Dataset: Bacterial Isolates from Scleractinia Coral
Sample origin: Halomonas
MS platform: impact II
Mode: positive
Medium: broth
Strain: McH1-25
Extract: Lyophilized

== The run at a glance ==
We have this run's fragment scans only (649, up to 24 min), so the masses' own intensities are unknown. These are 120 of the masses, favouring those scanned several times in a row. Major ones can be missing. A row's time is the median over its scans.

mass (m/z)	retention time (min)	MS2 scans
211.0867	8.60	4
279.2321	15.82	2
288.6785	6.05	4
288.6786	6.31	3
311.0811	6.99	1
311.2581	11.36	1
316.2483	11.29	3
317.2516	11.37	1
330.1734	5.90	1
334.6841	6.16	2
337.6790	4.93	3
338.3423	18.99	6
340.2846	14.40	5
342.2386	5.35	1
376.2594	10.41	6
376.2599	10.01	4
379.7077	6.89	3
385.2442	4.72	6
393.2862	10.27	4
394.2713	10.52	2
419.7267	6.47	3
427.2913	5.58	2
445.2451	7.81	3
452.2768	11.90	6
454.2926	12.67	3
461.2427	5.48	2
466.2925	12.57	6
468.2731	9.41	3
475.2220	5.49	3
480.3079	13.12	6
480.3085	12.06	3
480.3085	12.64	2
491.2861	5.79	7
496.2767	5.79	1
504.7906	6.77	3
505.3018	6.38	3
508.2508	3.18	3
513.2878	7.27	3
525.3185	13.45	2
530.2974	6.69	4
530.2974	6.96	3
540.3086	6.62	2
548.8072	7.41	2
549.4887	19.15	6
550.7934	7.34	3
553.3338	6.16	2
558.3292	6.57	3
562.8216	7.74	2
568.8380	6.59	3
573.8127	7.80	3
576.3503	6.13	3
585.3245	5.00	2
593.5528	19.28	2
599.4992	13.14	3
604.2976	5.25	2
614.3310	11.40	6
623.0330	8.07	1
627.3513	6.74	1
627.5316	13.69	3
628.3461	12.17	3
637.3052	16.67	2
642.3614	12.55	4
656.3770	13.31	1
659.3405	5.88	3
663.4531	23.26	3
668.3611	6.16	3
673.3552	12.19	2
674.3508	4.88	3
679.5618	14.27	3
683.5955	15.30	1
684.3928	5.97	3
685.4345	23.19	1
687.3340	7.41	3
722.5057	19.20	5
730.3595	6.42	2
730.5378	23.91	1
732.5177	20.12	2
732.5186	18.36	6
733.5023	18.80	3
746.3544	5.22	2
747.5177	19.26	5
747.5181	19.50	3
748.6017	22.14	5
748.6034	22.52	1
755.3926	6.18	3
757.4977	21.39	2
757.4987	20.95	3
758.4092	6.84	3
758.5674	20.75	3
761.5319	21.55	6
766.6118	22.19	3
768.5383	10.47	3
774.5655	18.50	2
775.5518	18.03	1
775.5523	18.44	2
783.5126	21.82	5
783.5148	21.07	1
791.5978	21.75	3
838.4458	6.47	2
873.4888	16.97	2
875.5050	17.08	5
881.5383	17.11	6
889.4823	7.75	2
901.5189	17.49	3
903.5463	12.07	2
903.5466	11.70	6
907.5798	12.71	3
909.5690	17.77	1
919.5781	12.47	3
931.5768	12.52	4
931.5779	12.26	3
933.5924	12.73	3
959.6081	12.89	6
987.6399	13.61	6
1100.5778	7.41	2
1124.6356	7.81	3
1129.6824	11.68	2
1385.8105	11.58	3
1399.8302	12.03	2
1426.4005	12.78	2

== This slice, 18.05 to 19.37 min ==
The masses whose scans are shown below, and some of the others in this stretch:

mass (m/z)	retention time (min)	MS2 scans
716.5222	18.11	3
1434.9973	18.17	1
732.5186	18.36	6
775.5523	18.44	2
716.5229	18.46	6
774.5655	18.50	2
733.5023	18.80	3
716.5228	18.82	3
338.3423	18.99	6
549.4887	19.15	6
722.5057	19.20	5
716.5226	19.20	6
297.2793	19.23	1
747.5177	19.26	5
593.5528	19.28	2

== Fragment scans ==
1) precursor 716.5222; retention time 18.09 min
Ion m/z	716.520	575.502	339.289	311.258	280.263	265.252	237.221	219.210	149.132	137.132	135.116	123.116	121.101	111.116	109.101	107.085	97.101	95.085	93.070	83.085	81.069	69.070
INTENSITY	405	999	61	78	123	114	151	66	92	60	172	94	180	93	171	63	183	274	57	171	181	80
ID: Fragments are those of a phosphatidylethanolamine. Mass fits PE 34:2, C39H74NO8P, as [M+H]+.

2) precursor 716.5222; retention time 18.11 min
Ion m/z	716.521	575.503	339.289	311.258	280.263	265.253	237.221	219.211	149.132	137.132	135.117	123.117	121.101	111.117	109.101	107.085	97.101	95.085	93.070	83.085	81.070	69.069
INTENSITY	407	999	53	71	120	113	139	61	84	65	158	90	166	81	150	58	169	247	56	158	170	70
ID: Level 3: PE 34:2 | C39H74NO8P | [M+H]+.

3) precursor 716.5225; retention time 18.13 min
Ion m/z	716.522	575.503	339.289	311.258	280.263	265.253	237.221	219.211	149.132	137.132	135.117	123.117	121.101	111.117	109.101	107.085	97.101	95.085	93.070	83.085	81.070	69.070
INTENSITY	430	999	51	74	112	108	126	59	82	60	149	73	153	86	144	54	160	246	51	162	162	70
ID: Peaks explained: 575.503 C37H67O4+, 95.085 C7H11+, 81.070 C6H9+. Level 3: PE 34:2 | C39H74NO8P | [M+H]+. Only the total of carbons and double bonds is known.

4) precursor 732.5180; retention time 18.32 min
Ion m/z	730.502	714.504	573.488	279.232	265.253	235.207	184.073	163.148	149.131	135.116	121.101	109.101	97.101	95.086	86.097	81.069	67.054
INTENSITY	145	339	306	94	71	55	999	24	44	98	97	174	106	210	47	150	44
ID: Best formula C39H74NO9P as [M+H]+; not identified further.

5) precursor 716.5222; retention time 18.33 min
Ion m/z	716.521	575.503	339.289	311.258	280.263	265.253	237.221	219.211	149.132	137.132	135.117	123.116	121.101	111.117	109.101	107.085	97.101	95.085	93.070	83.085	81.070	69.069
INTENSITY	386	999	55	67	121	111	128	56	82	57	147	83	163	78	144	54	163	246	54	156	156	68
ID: Assigned ions: 575.503 C37H67O4+, 121.101 C9H13+, 97.101 C7H13+, 95.085 C7H11+, 83.085 C6H11+, 81.070 C6H9+. Fragments are those of a phosphatidylethanolamine. Mass fits PE 34:2, C39H74NO8P, as [M+H]+. Only the total of carbons and double bonds is known.

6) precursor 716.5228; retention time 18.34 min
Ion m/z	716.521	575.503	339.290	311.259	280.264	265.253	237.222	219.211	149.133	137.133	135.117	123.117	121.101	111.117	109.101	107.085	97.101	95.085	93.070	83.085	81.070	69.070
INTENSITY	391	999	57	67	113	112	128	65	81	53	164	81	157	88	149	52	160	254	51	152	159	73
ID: Fragments are those of a phosphatidylethanolamine. Mass fits PE 34:2, C39H74NO8P, as [M+H]+.

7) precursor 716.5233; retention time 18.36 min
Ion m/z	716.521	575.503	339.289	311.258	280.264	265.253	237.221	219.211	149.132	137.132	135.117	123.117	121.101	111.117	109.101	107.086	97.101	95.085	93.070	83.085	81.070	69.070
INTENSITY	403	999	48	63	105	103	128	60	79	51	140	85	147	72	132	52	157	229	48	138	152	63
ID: Assigned product ions: 575.503 C37H67O4+, 97.101 C7H13+, 95.085 C7H11+. [M+H]+ of PE 34:2, C39H74NO8P (rule-based lipid annotation).

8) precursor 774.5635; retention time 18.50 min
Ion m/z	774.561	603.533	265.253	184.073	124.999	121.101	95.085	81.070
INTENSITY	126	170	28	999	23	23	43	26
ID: Likely the lipid PC 34:2;O (C42H80NO9P, [M+H]+).

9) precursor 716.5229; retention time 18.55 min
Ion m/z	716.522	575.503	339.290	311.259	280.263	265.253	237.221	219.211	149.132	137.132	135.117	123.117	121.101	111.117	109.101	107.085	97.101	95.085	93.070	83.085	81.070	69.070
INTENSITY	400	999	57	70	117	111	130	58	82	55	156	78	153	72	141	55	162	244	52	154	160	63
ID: Assigned ions: 575.503 C37H67O4+, 97.101 C7H13+, 95.085 C7H11+, 81.070 C6H9+. Lipid: PE 34:2 (C39H74NO8P, [M+H]+).

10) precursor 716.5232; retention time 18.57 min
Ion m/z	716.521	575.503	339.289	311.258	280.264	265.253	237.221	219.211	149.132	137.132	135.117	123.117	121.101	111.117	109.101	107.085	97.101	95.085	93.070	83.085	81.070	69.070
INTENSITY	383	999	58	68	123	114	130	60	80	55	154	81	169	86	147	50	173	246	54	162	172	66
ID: Lipid: PE 34:2 (C39H74NO8P, [M+H]+).

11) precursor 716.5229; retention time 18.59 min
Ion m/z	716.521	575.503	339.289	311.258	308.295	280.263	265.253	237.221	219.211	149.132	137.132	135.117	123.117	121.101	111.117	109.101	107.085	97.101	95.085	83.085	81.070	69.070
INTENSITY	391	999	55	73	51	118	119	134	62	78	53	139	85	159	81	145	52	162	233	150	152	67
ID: Lipid: PE 34:2 (C39H74NO8P, [M+H]+).

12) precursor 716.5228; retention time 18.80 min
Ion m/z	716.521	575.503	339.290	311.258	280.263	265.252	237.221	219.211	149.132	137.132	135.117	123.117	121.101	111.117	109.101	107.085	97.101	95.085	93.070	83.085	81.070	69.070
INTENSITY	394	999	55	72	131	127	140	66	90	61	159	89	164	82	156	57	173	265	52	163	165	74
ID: PE 34:2, C39H74NO8P, [M+H]+; phosphatidylethanolamine by its class-specific fragments. Sum composition; the individual chains are not resolved.

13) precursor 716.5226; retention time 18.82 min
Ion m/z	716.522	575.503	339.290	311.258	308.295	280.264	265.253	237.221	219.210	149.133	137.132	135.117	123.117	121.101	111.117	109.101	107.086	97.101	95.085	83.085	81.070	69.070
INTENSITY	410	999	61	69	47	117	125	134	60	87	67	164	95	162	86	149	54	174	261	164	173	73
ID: Lipid: PE 34:2 (C39H74NO8P, [M+H]+).

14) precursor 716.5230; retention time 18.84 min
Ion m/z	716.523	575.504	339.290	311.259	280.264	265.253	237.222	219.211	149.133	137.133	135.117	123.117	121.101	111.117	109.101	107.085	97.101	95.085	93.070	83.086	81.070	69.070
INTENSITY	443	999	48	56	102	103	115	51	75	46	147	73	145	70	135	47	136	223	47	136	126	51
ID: Assigned product ions: 575.504 C37H67O4+, 135.117 C10H15+, 121.101 C9H13+, 97.101 C7H13+, 95.085 C7H11+, 83.086 C6H11+. PE 34:2, C39H74NO8P, [M+H]+; phosphatidylethanolamine by its class-specific fragments.

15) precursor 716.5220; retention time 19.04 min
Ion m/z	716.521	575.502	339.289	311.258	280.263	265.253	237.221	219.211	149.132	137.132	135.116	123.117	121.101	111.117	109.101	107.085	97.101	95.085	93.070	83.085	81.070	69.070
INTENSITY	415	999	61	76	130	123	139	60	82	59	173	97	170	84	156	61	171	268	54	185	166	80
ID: Assigned ions: 575.502 C37H67O4+, 135.116 C10H15+, 121.101 C9H13+, 97.101 C7H13+, 95.085 C7H11+, 83.085 C6H11+. phosphatidylethanolamine; PE 34:2; C39H74NO8P; [M+H]+.

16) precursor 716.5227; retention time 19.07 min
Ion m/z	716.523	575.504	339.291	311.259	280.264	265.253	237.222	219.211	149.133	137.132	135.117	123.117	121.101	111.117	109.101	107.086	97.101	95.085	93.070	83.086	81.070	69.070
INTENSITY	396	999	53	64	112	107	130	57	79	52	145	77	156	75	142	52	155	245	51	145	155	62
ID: Assigned product ions: 575.504 C37H67O4+, 95.085 C7H11+. Lipid: PE 34:2 (C39H74NO8P, [M+H]+).

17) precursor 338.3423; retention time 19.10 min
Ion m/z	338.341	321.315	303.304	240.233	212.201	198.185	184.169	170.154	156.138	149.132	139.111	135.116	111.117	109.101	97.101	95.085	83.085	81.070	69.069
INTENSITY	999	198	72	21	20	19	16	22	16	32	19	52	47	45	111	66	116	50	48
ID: C22H44NO+; most likely C22H43NO as [M+H]+. No structure assigned. Class: Fatty Acyls.

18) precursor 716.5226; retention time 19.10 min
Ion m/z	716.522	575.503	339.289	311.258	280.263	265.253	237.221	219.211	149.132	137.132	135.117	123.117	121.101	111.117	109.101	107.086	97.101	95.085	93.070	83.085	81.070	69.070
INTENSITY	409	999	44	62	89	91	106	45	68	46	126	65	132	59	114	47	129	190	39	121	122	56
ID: Fragments: 575.503 C37H67O4+, 121.101 C9H13+, 95.085 C7H11+. [M+H]+ of PE 34:2, C39H74NO8P (rule-based lipid annotation). Sum composition; the individual chains are not resolved.

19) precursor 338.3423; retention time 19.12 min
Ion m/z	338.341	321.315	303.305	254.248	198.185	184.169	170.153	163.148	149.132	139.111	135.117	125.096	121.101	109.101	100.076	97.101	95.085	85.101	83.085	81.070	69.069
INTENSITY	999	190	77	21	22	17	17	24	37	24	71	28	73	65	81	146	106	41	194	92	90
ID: [M+H]+ of C22H43NO. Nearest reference: FA 22:1 amide; the fit is partial. Compound class: fatty acid amide.

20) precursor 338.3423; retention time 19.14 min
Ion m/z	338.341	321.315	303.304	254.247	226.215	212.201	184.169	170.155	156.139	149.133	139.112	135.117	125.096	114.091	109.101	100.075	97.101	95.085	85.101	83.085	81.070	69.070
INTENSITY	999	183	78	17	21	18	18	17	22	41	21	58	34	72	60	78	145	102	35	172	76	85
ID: Losses: H3N (ammonia) to 321.315. Tentative: FA 22:1 amide (C22H43NO, [M+H]+). Double-bond position and branching are not determined. Belongs to fatty acid amide.

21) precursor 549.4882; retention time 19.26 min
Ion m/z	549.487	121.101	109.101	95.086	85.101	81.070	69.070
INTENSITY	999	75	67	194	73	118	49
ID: Precursor ion composition C35H65O4+; no structure assigned.

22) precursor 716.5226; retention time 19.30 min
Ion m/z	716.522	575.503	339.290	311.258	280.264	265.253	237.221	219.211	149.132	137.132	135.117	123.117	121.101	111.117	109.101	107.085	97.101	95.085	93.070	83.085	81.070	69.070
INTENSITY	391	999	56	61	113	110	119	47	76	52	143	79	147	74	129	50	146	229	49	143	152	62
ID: Level 3: PE 34:2 | C39H74NO8P | [M+H]+.

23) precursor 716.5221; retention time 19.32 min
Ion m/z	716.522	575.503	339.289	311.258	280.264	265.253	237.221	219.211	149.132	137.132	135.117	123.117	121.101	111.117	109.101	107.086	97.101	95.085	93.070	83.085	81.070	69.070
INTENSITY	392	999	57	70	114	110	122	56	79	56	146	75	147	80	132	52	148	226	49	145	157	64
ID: Assigned ions: 575.503 C37H67O4+, 95.085 C7H11+. PE 34:2, C39H74NO8P, [M+H]+; phosphatidylethanolamine by its class-specific fragments. Only the total of carbons and double bonds is known.

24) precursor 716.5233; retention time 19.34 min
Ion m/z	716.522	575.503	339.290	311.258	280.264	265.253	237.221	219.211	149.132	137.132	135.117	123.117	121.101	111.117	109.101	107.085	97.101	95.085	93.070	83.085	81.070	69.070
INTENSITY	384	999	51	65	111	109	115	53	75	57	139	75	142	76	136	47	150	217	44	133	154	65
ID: Assigned ions: 575.503 C37H67O4+, 95.085 C7H11+. Fragments are those of a phosphatidylethanolamine. Mass fits PE 34:2, C39H74NO8P, as [M+H]+.

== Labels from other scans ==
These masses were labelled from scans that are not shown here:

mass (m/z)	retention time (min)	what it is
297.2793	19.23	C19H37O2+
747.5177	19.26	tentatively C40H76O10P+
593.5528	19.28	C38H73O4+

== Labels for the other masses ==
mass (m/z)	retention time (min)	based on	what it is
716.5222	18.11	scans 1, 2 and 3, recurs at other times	PE 34:2, C39H74NO8P [M+H]+ (perhaps background, or a peak's tail)
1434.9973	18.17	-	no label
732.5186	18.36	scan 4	probably C39H74NO9P [M+H]+
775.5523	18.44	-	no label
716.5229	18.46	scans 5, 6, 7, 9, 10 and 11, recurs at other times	PE 34:2, C39H74NO8P [M+H]+ (perhaps background, or a peak's tail)
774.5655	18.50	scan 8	likely PC 34:2;O, C42H80NO9P [M+H]+
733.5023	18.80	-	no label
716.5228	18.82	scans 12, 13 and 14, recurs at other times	PE 34:2, C39H74NO8P [M+H]+ (perhaps background, or a peak's tail)
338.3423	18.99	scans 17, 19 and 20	tentatively FA 22:1 amide or an isomer, C22H43NO [M+H]+, usually a lab contaminant
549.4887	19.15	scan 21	C35H65O4+
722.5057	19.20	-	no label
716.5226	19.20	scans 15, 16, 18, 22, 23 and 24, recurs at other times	PE 34:2, C39H74NO8P [M+H]+ (perhaps background, or a peak's tail)